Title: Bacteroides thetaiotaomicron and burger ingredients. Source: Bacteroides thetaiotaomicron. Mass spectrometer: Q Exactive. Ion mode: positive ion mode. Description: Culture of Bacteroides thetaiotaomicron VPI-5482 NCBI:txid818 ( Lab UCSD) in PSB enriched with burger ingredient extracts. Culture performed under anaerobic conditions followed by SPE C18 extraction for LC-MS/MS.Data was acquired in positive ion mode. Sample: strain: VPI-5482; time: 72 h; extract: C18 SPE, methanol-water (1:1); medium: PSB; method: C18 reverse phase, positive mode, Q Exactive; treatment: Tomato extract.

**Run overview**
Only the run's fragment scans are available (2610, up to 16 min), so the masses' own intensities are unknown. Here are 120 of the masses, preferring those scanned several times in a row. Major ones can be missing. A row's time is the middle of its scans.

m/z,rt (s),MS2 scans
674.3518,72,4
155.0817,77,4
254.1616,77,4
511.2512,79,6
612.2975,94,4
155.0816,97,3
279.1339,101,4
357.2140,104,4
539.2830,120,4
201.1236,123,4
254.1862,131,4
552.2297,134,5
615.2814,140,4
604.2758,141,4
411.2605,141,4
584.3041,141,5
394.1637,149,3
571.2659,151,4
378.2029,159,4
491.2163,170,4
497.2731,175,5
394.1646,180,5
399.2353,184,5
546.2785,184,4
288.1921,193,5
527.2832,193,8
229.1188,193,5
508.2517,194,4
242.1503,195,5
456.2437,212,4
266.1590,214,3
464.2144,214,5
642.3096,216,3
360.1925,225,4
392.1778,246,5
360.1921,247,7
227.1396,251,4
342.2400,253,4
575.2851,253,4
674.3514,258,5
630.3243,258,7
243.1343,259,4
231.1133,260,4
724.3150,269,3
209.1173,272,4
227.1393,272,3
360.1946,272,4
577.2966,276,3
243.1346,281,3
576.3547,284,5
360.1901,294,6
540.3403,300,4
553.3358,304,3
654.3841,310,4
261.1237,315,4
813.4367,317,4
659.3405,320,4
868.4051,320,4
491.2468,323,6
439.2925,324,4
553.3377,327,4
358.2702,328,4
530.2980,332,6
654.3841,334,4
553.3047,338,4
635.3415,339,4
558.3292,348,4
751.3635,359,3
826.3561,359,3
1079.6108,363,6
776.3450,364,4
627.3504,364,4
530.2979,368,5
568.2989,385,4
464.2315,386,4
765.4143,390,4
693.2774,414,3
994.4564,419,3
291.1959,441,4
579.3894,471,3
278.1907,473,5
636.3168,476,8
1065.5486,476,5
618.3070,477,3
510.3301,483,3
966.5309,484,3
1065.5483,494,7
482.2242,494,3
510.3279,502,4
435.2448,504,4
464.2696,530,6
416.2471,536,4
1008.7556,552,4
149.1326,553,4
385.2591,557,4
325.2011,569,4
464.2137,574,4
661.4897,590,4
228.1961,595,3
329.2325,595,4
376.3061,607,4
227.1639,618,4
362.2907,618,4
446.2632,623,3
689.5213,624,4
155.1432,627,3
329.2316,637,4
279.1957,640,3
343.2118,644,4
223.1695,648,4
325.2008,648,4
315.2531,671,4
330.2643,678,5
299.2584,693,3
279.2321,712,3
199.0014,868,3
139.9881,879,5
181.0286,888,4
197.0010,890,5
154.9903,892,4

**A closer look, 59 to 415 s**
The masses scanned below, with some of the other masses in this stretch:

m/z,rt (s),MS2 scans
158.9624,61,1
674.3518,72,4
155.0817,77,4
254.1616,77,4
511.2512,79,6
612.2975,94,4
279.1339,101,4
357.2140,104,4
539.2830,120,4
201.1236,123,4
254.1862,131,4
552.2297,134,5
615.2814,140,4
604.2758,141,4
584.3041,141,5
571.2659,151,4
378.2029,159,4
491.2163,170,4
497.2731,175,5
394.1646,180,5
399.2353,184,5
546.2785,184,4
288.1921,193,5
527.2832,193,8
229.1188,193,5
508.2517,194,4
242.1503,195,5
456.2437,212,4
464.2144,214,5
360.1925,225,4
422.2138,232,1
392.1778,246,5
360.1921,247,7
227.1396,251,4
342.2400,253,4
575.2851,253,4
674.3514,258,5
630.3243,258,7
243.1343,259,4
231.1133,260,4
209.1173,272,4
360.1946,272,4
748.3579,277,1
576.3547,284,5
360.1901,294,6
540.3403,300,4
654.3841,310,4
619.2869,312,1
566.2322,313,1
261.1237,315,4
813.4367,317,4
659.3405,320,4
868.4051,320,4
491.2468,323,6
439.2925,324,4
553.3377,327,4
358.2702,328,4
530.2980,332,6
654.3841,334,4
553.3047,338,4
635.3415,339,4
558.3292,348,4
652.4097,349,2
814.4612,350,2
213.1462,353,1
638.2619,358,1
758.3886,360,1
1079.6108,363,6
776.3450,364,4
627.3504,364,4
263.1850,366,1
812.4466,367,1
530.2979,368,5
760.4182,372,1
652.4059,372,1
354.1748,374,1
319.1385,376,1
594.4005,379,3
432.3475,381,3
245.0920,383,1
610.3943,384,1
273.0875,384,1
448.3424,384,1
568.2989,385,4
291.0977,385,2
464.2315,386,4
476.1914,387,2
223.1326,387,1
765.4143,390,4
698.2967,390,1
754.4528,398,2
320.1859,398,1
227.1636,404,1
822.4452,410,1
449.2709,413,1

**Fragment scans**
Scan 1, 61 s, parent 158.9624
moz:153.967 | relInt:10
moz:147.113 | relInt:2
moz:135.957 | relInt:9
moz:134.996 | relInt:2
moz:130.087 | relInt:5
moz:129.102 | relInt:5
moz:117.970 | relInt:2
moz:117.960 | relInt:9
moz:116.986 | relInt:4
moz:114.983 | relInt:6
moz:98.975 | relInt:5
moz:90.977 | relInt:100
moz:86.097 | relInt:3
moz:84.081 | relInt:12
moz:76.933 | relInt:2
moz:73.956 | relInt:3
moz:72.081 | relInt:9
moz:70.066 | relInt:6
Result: Reads as salt cluster ion. (p = 0.80)

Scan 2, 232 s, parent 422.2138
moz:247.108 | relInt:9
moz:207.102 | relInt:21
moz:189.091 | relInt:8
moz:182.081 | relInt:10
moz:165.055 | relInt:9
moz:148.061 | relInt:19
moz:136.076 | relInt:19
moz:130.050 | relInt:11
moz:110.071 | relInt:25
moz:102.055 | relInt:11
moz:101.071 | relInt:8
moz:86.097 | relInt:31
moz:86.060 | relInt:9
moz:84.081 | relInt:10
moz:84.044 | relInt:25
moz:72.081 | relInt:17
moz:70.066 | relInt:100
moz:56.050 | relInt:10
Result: Fragments with one fitting formula: 148.061 C5H10NO4+, 136.076 C8H10NO+, 130.050 C5H8NO3+, 110.071 C5H8N3+, 102.055 C4H8NO2+, 101.071 C4H9N2O+, 86.097 C5H12N+, 86.060 C4H8NO+, 84.081 C5H10N+, 84.044 C4H6NO+, 72.081 C4H10N+, 70.066 C4H8N+, 56.050 C3H6N+. Possible markers: 136.076 (tyrosine immonium), 110.071 (histidine immonium), 86.097 (leucine or isoleucine immonium). Tentative formulas, best first: C17H32N3O9+, score 0.30. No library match.

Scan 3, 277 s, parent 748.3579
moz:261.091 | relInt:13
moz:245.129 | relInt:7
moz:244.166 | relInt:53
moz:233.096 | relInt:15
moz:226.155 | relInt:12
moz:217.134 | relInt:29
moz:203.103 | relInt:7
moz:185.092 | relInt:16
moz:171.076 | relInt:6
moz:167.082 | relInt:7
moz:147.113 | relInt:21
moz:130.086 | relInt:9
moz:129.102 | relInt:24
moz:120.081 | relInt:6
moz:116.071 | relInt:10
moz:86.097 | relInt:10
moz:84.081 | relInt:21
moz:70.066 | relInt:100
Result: Fragments with one fitting formula: 171.076 C7H11N2O3+, 167.082 C8H11N2O2+, 147.113 C6H15N2O2+, 130.086 C6H12NO2+, 129.102 C6H13N2O+, 120.081 C8H10N+, 116.071 C5H10NO2+, 86.097 C5H12N+, 84.081 C5H10N+, 70.066 C4H8N+. Possible markers: 84.081 (lysine or pipecolate immonium), 70.066 (proline immonium). Tentative formulas, best first: C40H54N5O5S2+, score 0.10. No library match.

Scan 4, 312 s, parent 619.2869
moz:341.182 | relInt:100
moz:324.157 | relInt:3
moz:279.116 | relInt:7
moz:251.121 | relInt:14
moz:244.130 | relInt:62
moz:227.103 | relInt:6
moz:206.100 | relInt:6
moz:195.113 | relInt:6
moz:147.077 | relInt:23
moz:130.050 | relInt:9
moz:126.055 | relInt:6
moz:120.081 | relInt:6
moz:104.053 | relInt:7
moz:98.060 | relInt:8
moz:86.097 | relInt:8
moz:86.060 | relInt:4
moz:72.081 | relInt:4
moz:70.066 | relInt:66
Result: Fragments with one fitting formula: 147.077 C5H11N2O3+, 130.050 C5H8NO3+, 126.055 C6H8NO2+, 120.081 C8H10N+, 98.060 C5H8NO+, 86.097 C5H12N+, 70.066 C4H8N+. Possible markers: 70.066 (proline immonium). No confident formula. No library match.

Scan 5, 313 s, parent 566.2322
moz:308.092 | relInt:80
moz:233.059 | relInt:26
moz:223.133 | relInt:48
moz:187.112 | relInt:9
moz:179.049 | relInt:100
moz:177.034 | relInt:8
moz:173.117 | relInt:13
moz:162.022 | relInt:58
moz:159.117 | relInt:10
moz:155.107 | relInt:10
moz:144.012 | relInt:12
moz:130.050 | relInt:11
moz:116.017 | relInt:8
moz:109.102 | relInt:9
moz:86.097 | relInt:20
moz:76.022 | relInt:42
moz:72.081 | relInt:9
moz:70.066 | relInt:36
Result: Fragments with one fitting formula: 159.117 C12H15+, 155.107 C9H15O2+, 130.050 C5H8NO3+, 109.102 C8H13+, 86.097 C5H12N+, 72.081 C4H10N+, 70.066 C4H8N+. Possible markers: 86.097 (leucine or isoleucine immonium), 70.066 (proline immonium). Tentative formulas, best first: C30H36N3O6S+, score 0.18. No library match.

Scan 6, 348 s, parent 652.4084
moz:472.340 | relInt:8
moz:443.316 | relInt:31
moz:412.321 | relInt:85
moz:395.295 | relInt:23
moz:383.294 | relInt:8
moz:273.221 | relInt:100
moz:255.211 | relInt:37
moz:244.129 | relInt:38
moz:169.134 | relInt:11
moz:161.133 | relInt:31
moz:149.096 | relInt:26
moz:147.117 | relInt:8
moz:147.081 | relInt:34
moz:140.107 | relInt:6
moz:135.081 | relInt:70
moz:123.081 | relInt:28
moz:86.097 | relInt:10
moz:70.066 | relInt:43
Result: Fragments with one fitting formula: 169.134 C9H17N2O+, 161.133 C12H17+, 149.096 C10H13O+, 147.117 C11H15+, 140.107 C8H14NO+, 135.081 C9H11O+, 123.081 C8H11O+, 86.097 C5H12N+, 70.066 C4H8N+. Possible markers: 70.066 (proline immonium). No confident formula. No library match.

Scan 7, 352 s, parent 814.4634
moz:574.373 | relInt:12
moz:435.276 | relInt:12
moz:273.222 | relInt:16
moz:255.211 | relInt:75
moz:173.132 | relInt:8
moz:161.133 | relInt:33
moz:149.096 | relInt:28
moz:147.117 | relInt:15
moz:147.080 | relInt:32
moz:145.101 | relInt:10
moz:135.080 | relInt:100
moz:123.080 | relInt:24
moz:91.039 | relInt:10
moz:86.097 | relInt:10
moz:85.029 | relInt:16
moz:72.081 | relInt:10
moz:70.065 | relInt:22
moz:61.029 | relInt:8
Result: Fragments with one fitting formula: 161.133 C12H17+, 149.096 C10H13O+, 147.117 C11H15+, 145.101 C11H13+, 135.080 C9H11O+, 123.080 C8H11O+, 91.039 C3H7O3+, 86.097 C5H12N+, 85.029 C4H5O2+, 72.081 C4H10N+, 70.065 C4H8N+, 61.029 C2H5O2+. Possible markers: 70.065 (proline immonium). No confident formula. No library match.

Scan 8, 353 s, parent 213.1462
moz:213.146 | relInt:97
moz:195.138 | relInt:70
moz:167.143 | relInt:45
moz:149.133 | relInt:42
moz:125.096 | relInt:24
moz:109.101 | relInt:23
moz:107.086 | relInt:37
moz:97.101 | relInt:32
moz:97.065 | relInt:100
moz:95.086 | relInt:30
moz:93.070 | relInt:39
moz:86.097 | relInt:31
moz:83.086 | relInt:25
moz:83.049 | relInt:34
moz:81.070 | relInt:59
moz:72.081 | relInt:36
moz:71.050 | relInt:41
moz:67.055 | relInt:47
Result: No confident formula. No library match.

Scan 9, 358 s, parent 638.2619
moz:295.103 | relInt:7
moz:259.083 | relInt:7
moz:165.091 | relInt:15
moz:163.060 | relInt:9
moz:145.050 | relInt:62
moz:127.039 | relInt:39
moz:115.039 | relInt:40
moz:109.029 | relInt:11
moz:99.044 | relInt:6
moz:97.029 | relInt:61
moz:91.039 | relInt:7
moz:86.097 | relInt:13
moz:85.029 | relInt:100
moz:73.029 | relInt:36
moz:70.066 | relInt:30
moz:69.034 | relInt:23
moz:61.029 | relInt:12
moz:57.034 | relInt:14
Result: Fragments with one fitting formula: 163.060 C6H11O5+, 127.039 C6H7O3+, 115.039 C5H7O3+, 109.029 C6H5O2+, 99.044 C5H7O2+, 97.029 C5H5O2+, 91.039 C3H7O3+, 86.097 C5H12N+, 85.029 C4H5O2+, 73.029 C3H5O2+, 70.066 C4H8N+, 69.034 C4H5O+, 61.029 C2H5O2+, 57.034 C3H5O+. Possible markers: 70.066 (proline immonium). Tentative formulas, best first: C34H40NO11+, score 0.12. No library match.

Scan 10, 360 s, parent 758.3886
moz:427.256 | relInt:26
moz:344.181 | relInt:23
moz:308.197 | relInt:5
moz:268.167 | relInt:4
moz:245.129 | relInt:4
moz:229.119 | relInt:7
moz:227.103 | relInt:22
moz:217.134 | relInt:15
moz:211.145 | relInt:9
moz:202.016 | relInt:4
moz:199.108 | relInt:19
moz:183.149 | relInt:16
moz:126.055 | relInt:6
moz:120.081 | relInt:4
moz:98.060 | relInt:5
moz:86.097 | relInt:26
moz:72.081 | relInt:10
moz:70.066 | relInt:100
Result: Fragments with one fitting formula: 126.055 C6H8NO2+, 98.060 C5H8NO+, 86.097 C5H12N+, 72.081 C4H10N+, 70.066 C4H8N+. Possible markers: 86.097 (leucine or isoleucine immonium), 70.066 (proline immonium). No confident formula. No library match.

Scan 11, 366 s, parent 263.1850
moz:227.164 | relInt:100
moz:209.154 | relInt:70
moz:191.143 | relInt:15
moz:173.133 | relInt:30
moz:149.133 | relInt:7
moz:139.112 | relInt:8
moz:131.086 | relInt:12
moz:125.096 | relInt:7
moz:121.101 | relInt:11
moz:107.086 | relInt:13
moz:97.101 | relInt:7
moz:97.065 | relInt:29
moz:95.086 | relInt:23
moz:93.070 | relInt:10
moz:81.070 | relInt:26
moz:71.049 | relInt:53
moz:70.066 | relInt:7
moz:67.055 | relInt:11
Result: C13H27O5+; most likely C13H26O5 as [M+H]+. No structure assigned. (p = 0.99).
Structure candidates for C13H26O5 [M+H]+, most likely first:
  O=C(O)CCCCCCCC(O)C(O)CCCO (in silico), p=0.12
  not listed, p=0.88
Assigned peaks:
  67.055 C5H7+
  71.049 C4H7O+
  81.070 C6H9+
  93.070 C7H9+
  95.086 C7H11+
  97.065 C6H9O+
  97.101 C7H13+
  107.086 C8H11+
  121.101 C9H13+
  125.096 C8H13O+
  131.086 C10H11+
  139.112 C9H15O+
  149.133 C11H17+
  173.133 C13H17+
  191.143 C13H19O+
  209.154 C13H21O2+ (loss of 3 H2O)
  227.164 C13H23O3+ (loss of 2 H2O)

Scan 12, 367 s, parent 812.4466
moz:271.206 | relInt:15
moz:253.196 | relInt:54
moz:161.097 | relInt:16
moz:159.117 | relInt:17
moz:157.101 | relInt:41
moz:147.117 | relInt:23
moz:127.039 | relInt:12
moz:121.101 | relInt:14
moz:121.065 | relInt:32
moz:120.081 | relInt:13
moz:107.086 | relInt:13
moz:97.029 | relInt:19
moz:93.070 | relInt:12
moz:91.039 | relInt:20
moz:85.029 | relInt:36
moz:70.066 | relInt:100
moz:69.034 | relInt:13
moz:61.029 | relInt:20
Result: Composition C41H66NO15+; not identified further. (p = 0.92).
Assigned peaks:
  61.029 C2H5O2+
  69.034 C4H5O+
  70.066 C4H8N+
  85.029 C4H5O2+
  91.039 C3H7O3+
  93.070 C7H9+
  97.029 C5H5O2+
  107.086 C8H11+
  120.081 C8H10N+
  121.065 C8H9O+
  121.101 C9H13+
  127.039 C6H7O3+
  147.117 C11H15+
  157.101 C12H13+
  159.117 C12H15+
  161.097 C11H13O+
  253.196 C19H25+
  271.206 C19H27O+

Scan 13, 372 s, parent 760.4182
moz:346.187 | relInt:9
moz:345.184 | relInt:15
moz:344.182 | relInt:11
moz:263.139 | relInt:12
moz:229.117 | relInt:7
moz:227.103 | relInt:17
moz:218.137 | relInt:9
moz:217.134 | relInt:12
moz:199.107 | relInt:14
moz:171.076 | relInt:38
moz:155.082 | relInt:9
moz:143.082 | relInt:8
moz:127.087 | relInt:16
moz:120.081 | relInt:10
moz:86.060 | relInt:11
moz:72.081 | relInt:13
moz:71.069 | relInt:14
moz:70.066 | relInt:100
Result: Fragments with one fitting formula: 171.076 C7H11N2O3+, 155.082 C7H11N2O2+, 143.082 C6H11N2O2+, 127.087 C6H11N2O+, 120.081 C8H10N+, 86.060 C4H8NO+, 72.081 C4H10N+, 70.066 C4H8N+. Possible markers: 70.066 (proline immonium). No confident formula. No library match.

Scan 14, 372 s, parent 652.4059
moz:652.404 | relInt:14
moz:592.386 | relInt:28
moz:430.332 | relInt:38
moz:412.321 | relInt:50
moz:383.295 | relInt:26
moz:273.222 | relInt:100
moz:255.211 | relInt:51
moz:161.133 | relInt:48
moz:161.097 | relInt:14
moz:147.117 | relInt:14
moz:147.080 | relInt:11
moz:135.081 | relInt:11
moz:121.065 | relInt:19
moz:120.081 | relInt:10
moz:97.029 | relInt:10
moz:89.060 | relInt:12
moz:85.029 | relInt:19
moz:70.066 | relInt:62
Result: C35H58NO10+; most likely C35H57NO10 as [M+H]+. No structure assigned. (p = 0.97). Likely class: Steroids and steroid derivatives.
Structure candidates for C35H57NO10 [M+H]+, most likely first:
  CC(=O)OC1CC(CO)CNC12OC1CC3C4CCC5CC(OC6OC(CO)C(O)C(O)C6O)CCC5(C)C4CCC3(C)C1C2C (in silico), p=0.11
  not listed, p=0.89
Assigned peaks:
  70.066 C4H8N+
  85.029 C4H5O2+
  97.029 C5H5O2+
  120.081 C8H10N+
  121.065 C8H9O+
  135.081 C9H11O+
  147.080 C10H11O+
  147.117 C11H15+
  161.097 C11H13O+
  161.133 C12H17+
  255.211 C19H27+
  273.222 C19H29O+
  383.295 C26H39O2+
  412.321 C27H42NO2+
  430.332 C27H44NO3+
  592.386 C33H54NO8+ (loss of C2H4O2)
  652.404 C35H58NO10+ precursor

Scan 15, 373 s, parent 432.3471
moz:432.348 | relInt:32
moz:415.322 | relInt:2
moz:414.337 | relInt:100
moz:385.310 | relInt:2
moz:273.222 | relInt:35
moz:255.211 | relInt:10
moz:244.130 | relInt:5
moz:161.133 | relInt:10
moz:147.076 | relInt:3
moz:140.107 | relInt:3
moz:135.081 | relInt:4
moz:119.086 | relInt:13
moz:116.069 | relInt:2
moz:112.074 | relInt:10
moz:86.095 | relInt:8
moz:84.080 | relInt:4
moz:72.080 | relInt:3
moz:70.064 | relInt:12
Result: C27H46NO3+; most likely C27H45NO3 as [M+H]+. No structure assigned. (p = 0.96). Likely class: Steroids and steroid derivatives.
Structure candidates for C27H45NO3 [M+H]+, most likely first:
  Peimine, CC1CCC2N(C1)CC1C3CC4C(CC(O)C5CC(O)CCC54C)C3CCC1C2(C)O, p=0.06
  CC1CNC2(OC3CC4C5CCC6CC(O)CCC6(C)C5CCC4(C)C3C2C)C(O)C1, p=0.05
  CC1CNC2(CC1O)OC1CC3C4CCC5CC(O)CCC5(C)C4CCC3(C)C1C2C, p=0.04
  CC1CNC2C(C)C3C(CC4C5CCC6CC(O)CCC6(C)C5CCC43C)OC2(O)C1, p=0.03
  not listed, p=0.82
Assigned peaks:
  70.064 C4H8N+
  119.086 C9H11+
  135.081 C9H11O+
  161.133 C12H17+
  255.211 C19H27+
  273.222 C19H29O+
  414.337 C27H44NO2+ (loss of H2O)
  432.348 C27H46NO3+ precursor

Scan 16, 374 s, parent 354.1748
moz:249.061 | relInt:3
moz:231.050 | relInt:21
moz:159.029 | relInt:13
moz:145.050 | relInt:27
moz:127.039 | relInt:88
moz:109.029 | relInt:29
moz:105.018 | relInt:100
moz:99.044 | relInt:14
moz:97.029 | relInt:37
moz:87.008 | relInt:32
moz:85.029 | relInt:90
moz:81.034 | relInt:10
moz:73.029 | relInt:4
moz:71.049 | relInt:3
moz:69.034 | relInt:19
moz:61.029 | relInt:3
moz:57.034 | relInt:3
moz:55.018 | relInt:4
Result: C14H28NO9+; most likely C14H24O9 as [M+NH4]+. No structure assigned. (p = 1.00). Likely class: Fatty Acyls.
Structure candidates for C14H24O9 [M+NH4]+, most likely first:
  CC(C)CCOC1OC(COC(=O)CC(=O)O)C(O)C(O)C1O (in silico), p=0.07
  CCCCCOC1OC(COC(=O)CC(=O)O)C(O)C(O)C1O (in silico), p=0.05
  not listed, p=0.88
Assigned peaks:
  55.018 C3H3O+
  69.034 C4H5O+
  81.034 C5H5O+
  85.029 C4H5O2+
  87.008 C3H3O3+
  97.029 C5H5O2+
  99.044 C5H7O2+
  105.018 C3H5O4+
  109.029 C6H5O2+
  127.039 C6H7O3+
  145.050 C6H9O4+
  159.029 C6H7O5+

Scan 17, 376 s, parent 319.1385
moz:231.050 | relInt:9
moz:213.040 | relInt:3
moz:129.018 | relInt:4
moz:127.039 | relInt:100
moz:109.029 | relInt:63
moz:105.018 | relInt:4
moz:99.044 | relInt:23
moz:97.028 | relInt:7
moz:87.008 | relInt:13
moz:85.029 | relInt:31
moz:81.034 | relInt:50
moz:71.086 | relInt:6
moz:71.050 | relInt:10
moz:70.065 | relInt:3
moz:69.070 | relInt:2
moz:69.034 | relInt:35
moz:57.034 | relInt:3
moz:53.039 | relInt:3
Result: Comes out with scan 16, and together they fit one molecule, C14H24O9, as [M+NH4]+ there and [M+H-H2O]+ here. The ion is then C14H23O8+.
Assigned peaks:
  69.034 C4H5O+
  71.050 C4H7O+
  71.086 C5H11+
  81.034 C5H5O+
  85.029 C4H5O2+
  87.008 C3H3O3+
  97.028 C5H5O2+
  99.044 C5H7O2+
  105.018 C3H5O4+
  109.029 C6H5O2+
  127.039 C6H7O3+
  231.050 C9H11O7+ (loss of C5H12O)

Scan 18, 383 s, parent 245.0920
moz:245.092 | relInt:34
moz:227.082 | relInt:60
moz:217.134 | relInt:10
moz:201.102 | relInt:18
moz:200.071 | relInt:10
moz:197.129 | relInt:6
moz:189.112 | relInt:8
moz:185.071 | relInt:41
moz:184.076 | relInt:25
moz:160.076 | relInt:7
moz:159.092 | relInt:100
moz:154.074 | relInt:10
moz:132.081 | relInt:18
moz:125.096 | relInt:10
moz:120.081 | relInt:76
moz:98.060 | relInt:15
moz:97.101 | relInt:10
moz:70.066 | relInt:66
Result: Composition C13H13N2O3+; not identified further. (p = 0.92).
Assigned peaks:
  70.066 C4H8N+
  98.060 C5H8NO+
  120.081 C8H10N+
  132.081 C9H10N+
  154.074 C7H10N2O2+•
  159.092 C10H11N2+ (loss of C3H2O3)
  160.076 C10H10NO+ (loss of C3H3NO2)
  184.076 C12H10NO+ (loss of CH3NO2)
  185.071 C11H9N2O+ (loss of C2H4O2)
  200.071 C12H10NO2+ (loss of CH3NO)
  201.102 C12H13N2O+ (loss of CO2)
  227.082 C13H11N2O2+ (loss of H2O)
  245.092 C13H13N2O3+ precursor

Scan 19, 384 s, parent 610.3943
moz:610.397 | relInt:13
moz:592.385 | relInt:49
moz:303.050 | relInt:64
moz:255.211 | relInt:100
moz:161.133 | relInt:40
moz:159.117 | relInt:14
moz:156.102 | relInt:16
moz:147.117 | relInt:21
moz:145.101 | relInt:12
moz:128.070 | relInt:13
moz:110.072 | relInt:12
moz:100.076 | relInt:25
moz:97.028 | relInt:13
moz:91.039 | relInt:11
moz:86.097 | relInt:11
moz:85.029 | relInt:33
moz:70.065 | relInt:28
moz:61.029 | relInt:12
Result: Ion formula probably C33H56NO9+. (p = 0.83).
Assigned peaks:
  61.029 C2H5O2+
  70.065 C4H8N+
  85.029 C4H5O2+
  86.097 C5H12N+
  91.039 C3H7O3+
  97.028 C5H5O2+
  100.076 C5H10NO+
  128.070 C6H10NO2+
  145.101 C11H13+
  147.117 C11H15+
  156.102 C8H14NO2+
  159.117 C12H15+
  161.133 C12H17+
  255.211 C19H27+
  303.050 C15H11O7+
  592.385 C33H54NO8+ (loss of H2O)
  610.397 C33H56NO9+ precursor

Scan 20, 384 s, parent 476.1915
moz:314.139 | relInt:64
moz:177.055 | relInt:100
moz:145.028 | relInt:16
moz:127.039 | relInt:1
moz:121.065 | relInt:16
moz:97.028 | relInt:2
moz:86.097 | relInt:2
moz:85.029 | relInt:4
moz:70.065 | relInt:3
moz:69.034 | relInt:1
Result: Composition C24H30NO9+; not identified further. (p = 1.00). Likely class: Organooxygen compounds.
Assigned peaks:
  85.029 C4H5O2+
  121.065 C8H9O+
  145.028 C9H5O2+
  177.055 C10H9O3+
  314.139 C18H20NO4+

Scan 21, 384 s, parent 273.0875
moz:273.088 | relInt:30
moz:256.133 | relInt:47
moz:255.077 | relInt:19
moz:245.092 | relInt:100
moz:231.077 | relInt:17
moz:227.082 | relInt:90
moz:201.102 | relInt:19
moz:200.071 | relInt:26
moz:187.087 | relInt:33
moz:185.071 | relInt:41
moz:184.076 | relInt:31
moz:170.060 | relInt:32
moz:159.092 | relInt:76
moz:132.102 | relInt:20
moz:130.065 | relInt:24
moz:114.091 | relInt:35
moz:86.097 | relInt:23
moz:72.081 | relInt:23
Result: Best formula C14H12N2O4 as [M+H]+; not identified further.
Assigned peaks:
  130.065 C9H8N+
  159.092 C10H11N2+
  170.060 C11H8NO+
  184.076 C12H10NO+ (loss of C2H3NO3)
  185.071 C11H9N2O+ (loss of C3H4O3)
  187.087 C11H11N2O+ (loss of C3H2O3)
  200.071 C12H10NO2+ (loss of C2H3NO2)
  201.102 C12H13N2O+ (loss of C2O3)
  227.082 C13H11N2O2+ (loss of CH2O2)
  231.077 C12H11N2O3+ (loss of C2H2O)
  245.092 C13H13N2O3+ (loss of CO)
  255.077 C14H11N2O3+ (loss of H2O)
  273.088 C14H13N2O4+ precursor

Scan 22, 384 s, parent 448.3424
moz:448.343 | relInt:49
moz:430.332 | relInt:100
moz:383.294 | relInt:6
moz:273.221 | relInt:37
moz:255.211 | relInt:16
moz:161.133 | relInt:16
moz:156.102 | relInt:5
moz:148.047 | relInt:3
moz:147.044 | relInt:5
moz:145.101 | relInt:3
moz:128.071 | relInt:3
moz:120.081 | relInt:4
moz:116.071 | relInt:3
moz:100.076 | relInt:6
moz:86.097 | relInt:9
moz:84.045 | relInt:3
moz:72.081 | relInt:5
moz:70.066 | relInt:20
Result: Composition C27H46NO4+; not identified further. (p = 1.00). Likely class: Steroids and steroid derivatives.
Assigned peaks:
  70.066 C4H8N+
  72.081 C4H10N+
  86.097 C5H12N+
  100.076 C5H10NO+
  147.044 C9H7O2+
  156.102 C8H14NO2+
  161.133 C12H17+
  255.211 C19H27+
  273.221 C19H29O+
  383.294 C26H39O2+
  430.332 C27H44NO3+ (loss of H2O)
  448.343 C27H46NO4+ precursor

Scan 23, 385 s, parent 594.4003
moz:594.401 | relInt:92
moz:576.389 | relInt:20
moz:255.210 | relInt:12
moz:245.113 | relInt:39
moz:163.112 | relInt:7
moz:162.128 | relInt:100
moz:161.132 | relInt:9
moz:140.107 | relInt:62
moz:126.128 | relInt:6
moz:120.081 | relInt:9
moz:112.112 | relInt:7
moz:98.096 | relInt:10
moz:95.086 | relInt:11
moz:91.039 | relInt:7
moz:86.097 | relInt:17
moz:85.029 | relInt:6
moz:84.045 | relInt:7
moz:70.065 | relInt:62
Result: C33H56NO8+; most likely C33H55NO8 as [M+H]+. No structure assigned. (p = 0.93). Likely class: Steroids and steroid derivatives.
Assigned peaks:
  70.065 C4H8N+
  84.045 C4H6NO+
  85.029 C4H5O2+
  86.097 C5H12N+
  91.039 C3H7O3+
  95.086 C7H11+
  98.096 C6H12N+
  112.112 C7H14N+
  120.081 C8H10N+
  126.128 C8H16N+
  140.107 C8H14NO+
  161.132 C12H17+
  162.128 C11H16N+
  163.112 C11H15O+
  255.210 C19H27+
  576.389 C33H54NO7+ (loss of H2O)
  594.401 C33H56NO8+ precursor

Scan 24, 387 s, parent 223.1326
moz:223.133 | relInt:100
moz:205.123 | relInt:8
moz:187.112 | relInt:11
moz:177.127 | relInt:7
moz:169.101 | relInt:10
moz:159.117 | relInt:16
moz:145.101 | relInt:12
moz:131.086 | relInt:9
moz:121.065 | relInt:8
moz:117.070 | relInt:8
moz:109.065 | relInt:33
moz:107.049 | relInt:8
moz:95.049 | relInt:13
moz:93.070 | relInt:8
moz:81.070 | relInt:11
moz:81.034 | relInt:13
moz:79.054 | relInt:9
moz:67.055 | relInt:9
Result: Level 3: related to the [M+H]+ ion of Rupestonic acid, C=C(C(=O)O)C1CCC(C)C2CC(=O)C(C)=C2C1, with -C2H2 (-26.0157 Da). Ion C13H19O3+, neutral C13H18O3. The formula is firmer than the structure.
Assigned peaks:
  67.055 C5H7+
  79.054 C6H7+
  81.070 C6H9+
  93.070 C7H9+
  95.049 C6H7O+
  109.065 C7H9O+
  117.070 C9H9+
  121.065 C8H9O+
  131.086 C10H11+ (loss of C3H8O3)
  145.101 C11H13+ (loss of C2H6O3)
  159.117 C12H15+ (loss of CH2O2 + H2O)
  169.101 C13H13+ (loss of 3 H2O)
  177.127 C12H17O+ (loss of CH2O2)
  187.112 C13H15O+ (loss of 2 H2O)
  205.123 C13H17O2+ (loss of H2O)
  223.133 C13H19O3+ precursor

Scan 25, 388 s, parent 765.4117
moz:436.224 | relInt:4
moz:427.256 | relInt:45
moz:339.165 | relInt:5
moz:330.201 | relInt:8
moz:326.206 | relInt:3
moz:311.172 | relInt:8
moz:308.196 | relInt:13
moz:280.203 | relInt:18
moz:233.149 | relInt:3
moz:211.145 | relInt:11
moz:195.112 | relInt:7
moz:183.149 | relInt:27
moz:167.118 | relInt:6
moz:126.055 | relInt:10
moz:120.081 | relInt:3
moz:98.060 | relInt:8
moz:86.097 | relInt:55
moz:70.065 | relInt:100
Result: C35H57N8O11+; most likely C35H56N8O11 as [M+H]+. No structure assigned. (p = 0.98).
Assigned peaks:
  70.065 C4H8N+
  86.097 C5H12N+
  98.060 C5H8NO+
  126.055 C6H8NO2+
  167.118 C9H15N2O+
  183.149 C10H19N2O+
  195.112 C10H15N2O2+
  211.145 C11H19N2O2+
  280.203 C15H26N3O2+
  339.165 C14H27O9+

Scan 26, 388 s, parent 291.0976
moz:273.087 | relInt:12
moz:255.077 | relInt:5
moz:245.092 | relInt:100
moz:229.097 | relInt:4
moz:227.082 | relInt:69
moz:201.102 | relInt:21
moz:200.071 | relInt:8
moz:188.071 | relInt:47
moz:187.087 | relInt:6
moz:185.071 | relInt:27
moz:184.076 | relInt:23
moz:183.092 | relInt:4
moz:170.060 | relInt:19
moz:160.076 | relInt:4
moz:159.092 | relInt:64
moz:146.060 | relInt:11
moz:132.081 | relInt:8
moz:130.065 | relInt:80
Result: [M+H]+ of C14H14N2O5; best candidate, uncertain: Malonyltryptophan, O=C(O)CC(=O)NC(Cc1c[nH]c2ccccc12)C(=O)O. (p = 0.68).
Structure candidates for C14H14N2O5 [M+H]+, most likely first:
  Malonyltryptophan, O=C(O)CC(=O)NC(Cc1c[nH]c2ccccc12)C(=O)O, p=0.68
  not listed, p=0.32
Assigned peaks:
  130.065 C9H8N+
  132.081 C9H10N+
  146.060 C9H8NO+
  159.092 C10H11N2+
  170.060 C11H8NO+
  184.076 C12H10NO+
  185.071 C11H9N2O+
  187.087 C11H11N2O+
  188.071 C11H10NO2+
  200.071 C12H10NO2+ (loss of C2H5NO3)
  201.102 C12H13N2O+ (loss of C2H2O4)
  227.082 C13H11N2O2+ (loss of CH2O2 + H2O)
  245.092 C13H13N2O3+ (loss of CH2O2)
  255.077 C14H11N2O3+ (loss of 2 H2O)
  273.087 C14H13N2O4+ (loss of H2O)

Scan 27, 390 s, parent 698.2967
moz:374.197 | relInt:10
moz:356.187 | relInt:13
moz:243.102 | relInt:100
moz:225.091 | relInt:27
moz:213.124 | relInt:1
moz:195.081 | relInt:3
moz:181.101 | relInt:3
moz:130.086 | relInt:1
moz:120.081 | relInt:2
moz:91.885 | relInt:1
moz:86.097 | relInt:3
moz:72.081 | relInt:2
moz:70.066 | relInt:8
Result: Tentative formulas, best first: C40H44NO10+, score 0.56. The first would be C40H43NO10 as [M+H]+. Assuming C40H44NO10+: assigned product ions: 374.197 C21H28NO5+, 356.187 C21H26NO4+, 243.102 C15H15O3+, 225.091 C15H13O2+, 70.066 C4H8N+. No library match.

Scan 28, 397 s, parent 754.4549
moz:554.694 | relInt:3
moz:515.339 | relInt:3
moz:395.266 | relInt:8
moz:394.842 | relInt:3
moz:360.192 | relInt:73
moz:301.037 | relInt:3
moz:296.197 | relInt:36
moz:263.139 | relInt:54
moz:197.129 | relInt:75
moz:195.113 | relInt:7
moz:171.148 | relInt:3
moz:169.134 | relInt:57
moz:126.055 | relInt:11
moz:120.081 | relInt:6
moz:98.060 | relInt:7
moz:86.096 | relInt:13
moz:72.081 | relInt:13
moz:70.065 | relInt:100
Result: C39H60N7O8+; most likely C39H59N7O8 as [M+H]+. No structure assigned. (p = 0.98). Likely class: Polypeptides.
Structure candidates for C39H59N7O8 [M+H]+, most likely first:
  CC(C)C(NC(=O)C1CCCN1)C(=O)NC(C(=O)NC(C(=O)N1CCCC1C(=O)N1CCCC1C(=O)NC(Cc1ccccc1)C(=O)O)C(C)C)C(C)C (in silico), p=0.08
  CC(C)C(N)C(=O)N1CCCC1C(=O)NC(C(=O)NC(C(=O)N1CCCC1C(=O)N1CCCC1C(=O)NC(Cc1ccccc1)C(=O)O)C(C)C)C(C)C (in silico), p=0.04
  not listed, p=0.88
Assigned peaks:
  70.065 C4H8N+
  72.081 C4H10N+
  86.096 C5H12N+
  98.060 C5H8NO+
  120.081 C8H10N+
  126.055 C6H8NO2+
  169.134 C9H17N2O+
  195.113 C10H15N2O2+
  197.129 C10H17N2O2+
  263.139 C14H19N2O3+
  296.197 C15H26N3O3+
  395.266 C20H35N4O4+

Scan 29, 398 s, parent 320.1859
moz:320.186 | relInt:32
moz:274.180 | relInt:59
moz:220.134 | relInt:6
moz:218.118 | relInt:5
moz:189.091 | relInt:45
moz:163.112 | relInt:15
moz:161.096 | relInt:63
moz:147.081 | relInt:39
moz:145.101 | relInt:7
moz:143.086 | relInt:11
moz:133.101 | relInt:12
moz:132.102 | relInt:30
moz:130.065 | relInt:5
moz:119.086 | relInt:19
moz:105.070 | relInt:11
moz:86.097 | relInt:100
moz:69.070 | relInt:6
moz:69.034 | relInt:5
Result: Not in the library, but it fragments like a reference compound (CCC(C)C(NC(=O)CCc1ccccc1)C(=O)O) offset by +56.0262 = +C3H4O. Formula C18H25NO4, [M+H]+. Treat the relationship as a lead only.
Assigned peaks:
  69.070 C5H9+
  86.097 C5H12N+
  105.070 C8H9+
  132.102 C6H14NO2+
  147.081 C10H11O+
  161.096 C11H13O+
  189.091 C12H13O2+
  274.180 C17H24NO2+ (loss of CH2O2)
  320.186 C18H26NO4+ precursor

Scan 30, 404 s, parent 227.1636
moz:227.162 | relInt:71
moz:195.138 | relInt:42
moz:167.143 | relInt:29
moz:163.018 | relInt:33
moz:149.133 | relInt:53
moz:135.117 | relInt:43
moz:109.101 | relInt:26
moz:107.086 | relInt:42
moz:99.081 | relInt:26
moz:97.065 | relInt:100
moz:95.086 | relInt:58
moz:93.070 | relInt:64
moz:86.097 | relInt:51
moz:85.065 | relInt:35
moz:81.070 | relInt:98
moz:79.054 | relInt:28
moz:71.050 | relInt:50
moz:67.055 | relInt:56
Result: Losses from the precursor: CH4O to 195.138, C2H4O2 to 167.143. Fragments with one fitting formula: 167.143 C11H19O+, 149.133 C11H17+, 135.117 C10H15+, 109.101 C8H13+, 107.086 C8H11+, 99.081 C6H11O+, 97.065 C6H9O+, 95.086 C7H11+, 93.070 C7H9+, 85.065 C5H9O+, 81.070 C6H9+, 79.054 C6H7+, 71.050 C4H7O+, 67.055 C5H7+. No confident formula. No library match.

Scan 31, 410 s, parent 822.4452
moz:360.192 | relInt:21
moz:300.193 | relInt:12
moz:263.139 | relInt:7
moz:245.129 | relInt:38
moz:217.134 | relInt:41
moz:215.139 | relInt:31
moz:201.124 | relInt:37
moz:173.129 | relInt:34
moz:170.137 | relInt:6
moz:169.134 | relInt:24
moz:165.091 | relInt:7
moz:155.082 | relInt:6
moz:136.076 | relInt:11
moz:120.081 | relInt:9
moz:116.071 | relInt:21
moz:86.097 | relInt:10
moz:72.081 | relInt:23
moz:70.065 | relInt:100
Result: Fragments with one fitting formula: 173.129 C8H17N2O2+, 169.134 C9H17N2O+, 155.082 C7H11N2O2+, 136.076 C8H10NO+, 120.081 C8H10N+, 116.071 C5H10NO2+, 86.097 C5H12N+, 72.081 C4H10N+, 70.065 C4H8N+. Possible markers: 70.065 (proline immonium). No confident formula. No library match.

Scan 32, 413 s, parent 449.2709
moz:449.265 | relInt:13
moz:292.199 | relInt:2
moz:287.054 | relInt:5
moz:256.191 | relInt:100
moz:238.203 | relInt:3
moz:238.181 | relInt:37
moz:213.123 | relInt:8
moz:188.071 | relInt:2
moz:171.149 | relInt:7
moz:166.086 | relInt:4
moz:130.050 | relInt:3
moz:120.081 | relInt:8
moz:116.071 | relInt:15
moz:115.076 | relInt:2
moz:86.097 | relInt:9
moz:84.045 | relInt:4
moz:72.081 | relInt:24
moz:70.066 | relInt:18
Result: Fragments with one fitting formula: 171.149 C9H19N2O+, 120.081 C8H10N+, 116.071 C5H10NO2+, 86.097 C5H12N+, 72.081 C4H10N+, 70.066 C4H8N+. Possible markers: 70.066 (proline immonium). No confident formula. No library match.

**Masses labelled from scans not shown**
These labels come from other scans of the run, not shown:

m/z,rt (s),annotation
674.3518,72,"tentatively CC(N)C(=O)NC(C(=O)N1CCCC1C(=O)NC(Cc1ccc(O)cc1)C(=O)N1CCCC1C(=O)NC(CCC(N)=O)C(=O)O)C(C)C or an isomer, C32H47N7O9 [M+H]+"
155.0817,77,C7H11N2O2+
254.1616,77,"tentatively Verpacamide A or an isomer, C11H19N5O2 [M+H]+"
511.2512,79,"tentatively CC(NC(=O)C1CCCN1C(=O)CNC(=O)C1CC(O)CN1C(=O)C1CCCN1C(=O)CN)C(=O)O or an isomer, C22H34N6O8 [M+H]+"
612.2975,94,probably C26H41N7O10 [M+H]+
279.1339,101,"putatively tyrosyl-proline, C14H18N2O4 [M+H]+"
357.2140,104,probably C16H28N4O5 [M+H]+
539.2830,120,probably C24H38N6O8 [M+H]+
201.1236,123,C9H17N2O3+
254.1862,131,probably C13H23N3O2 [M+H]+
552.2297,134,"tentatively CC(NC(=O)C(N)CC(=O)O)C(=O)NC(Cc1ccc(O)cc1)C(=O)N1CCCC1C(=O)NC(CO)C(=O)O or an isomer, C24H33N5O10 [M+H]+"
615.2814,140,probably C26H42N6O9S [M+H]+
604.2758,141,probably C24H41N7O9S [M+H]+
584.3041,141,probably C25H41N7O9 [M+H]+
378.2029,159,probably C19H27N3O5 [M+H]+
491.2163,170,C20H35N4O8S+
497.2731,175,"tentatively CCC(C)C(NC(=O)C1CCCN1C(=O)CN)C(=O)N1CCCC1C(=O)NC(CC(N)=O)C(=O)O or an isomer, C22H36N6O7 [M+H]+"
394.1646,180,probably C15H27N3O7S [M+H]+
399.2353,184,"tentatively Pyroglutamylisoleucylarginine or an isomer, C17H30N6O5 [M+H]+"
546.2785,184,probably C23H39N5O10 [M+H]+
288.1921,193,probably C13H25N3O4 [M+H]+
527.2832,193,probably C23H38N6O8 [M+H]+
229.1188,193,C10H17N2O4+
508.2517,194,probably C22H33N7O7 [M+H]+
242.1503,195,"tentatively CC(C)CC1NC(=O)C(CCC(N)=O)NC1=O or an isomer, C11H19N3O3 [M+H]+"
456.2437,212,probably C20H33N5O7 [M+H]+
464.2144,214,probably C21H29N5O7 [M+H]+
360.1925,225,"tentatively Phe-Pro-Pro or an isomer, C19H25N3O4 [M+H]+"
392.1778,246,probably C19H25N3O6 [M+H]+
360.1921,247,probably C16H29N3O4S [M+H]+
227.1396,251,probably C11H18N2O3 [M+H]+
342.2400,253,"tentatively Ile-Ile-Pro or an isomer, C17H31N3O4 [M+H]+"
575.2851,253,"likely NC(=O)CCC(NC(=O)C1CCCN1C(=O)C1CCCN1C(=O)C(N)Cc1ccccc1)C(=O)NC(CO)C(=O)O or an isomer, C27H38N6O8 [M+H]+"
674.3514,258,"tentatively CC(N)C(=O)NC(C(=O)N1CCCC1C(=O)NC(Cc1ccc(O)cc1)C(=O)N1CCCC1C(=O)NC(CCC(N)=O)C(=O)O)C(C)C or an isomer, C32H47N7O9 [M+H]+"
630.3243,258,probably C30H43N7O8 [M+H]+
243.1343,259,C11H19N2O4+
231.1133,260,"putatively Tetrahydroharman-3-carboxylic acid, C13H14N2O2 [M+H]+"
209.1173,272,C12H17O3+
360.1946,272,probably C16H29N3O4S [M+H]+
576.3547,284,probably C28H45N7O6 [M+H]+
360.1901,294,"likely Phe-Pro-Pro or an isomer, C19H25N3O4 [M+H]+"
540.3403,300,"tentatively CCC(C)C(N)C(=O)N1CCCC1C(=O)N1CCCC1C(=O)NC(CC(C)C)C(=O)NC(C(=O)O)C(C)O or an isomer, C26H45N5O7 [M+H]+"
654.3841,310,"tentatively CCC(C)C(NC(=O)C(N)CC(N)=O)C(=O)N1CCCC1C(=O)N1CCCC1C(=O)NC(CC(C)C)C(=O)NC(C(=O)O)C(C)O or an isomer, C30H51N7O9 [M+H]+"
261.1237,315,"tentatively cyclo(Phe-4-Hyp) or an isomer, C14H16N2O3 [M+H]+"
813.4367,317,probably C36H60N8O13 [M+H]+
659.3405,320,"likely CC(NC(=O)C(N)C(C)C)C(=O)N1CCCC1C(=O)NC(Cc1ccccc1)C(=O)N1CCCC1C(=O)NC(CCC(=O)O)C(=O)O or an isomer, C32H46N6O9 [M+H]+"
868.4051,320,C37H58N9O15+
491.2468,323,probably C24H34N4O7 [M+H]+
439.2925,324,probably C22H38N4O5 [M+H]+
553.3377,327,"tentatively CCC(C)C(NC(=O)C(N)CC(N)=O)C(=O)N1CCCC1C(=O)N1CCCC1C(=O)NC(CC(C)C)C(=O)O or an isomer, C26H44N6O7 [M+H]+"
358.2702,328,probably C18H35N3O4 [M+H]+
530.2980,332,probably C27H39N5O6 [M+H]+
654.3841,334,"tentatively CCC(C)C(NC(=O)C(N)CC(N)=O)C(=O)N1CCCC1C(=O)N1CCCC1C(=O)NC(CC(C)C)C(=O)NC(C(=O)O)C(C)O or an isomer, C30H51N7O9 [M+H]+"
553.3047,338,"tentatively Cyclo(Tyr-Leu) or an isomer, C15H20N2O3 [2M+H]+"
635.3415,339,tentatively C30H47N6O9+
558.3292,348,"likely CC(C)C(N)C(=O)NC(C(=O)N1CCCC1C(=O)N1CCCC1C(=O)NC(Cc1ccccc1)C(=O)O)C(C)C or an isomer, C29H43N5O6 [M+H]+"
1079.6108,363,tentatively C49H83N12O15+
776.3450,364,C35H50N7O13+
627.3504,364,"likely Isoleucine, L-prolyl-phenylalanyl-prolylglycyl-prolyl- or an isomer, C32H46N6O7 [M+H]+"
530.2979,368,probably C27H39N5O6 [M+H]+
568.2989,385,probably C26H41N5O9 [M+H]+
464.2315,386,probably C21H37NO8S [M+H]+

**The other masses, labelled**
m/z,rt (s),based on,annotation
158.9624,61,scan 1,probably a salt cluster ion
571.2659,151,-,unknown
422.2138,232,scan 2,unknown
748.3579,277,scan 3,unknown
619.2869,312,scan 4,unknown
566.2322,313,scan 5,unknown
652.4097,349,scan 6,unknown
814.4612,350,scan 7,unknown
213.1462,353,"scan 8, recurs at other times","unknown (perhaps background, or a peak's tail)"
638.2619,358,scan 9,unknown
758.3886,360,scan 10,unknown
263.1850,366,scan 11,probably C13H26O5 [M+H]+
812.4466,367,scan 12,C41H66NO15+
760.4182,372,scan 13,unknown
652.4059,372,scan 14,probably C35H57NO10 [M+H]+
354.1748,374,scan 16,probably C14H24O9 [M+NH4]+
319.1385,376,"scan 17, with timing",probably [M+H-H2O]+ of the molecule that gives 354.1748 (C14H24O9)
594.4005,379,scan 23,probably C33H55NO8 [M+H]+
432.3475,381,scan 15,probably C27H45NO3 [M+H]+
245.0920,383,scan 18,C13H13N2O3+
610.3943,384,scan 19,tentatively C33H56NO9+
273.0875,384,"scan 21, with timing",probably [M+H-H2O]+ of the molecule that gives 291.0977 (tentatively Malonyltryptophan)
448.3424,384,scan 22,C27H46NO4+
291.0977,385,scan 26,"tentatively Malonyltryptophan, C14H14N2O5 [M+H]+"
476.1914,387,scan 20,C24H30NO9+
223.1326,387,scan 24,probably C13H18O3 [M+H]+
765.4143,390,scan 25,probably C35H56N8O11 [M+H]+
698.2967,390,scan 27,unknown
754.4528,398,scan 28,probably C39H59N7O8 [M+H]+
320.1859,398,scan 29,probably C18H25NO4 [M+H]+
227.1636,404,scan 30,unknown
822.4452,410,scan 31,unknown
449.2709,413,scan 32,unknown

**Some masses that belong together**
- At 374 s, 2 masses probably come from one molecule, C14H24O9: 354.1748 [M+NH4]+ and 319.1385 [M+H-H2O]+.
- At 385 s, 2 masses probably come from one molecule, tentatively Malonyltryptophan (C14H14N2O5): 291.0977 [M+H]+ and 273.0875 [M+H-H2O]+.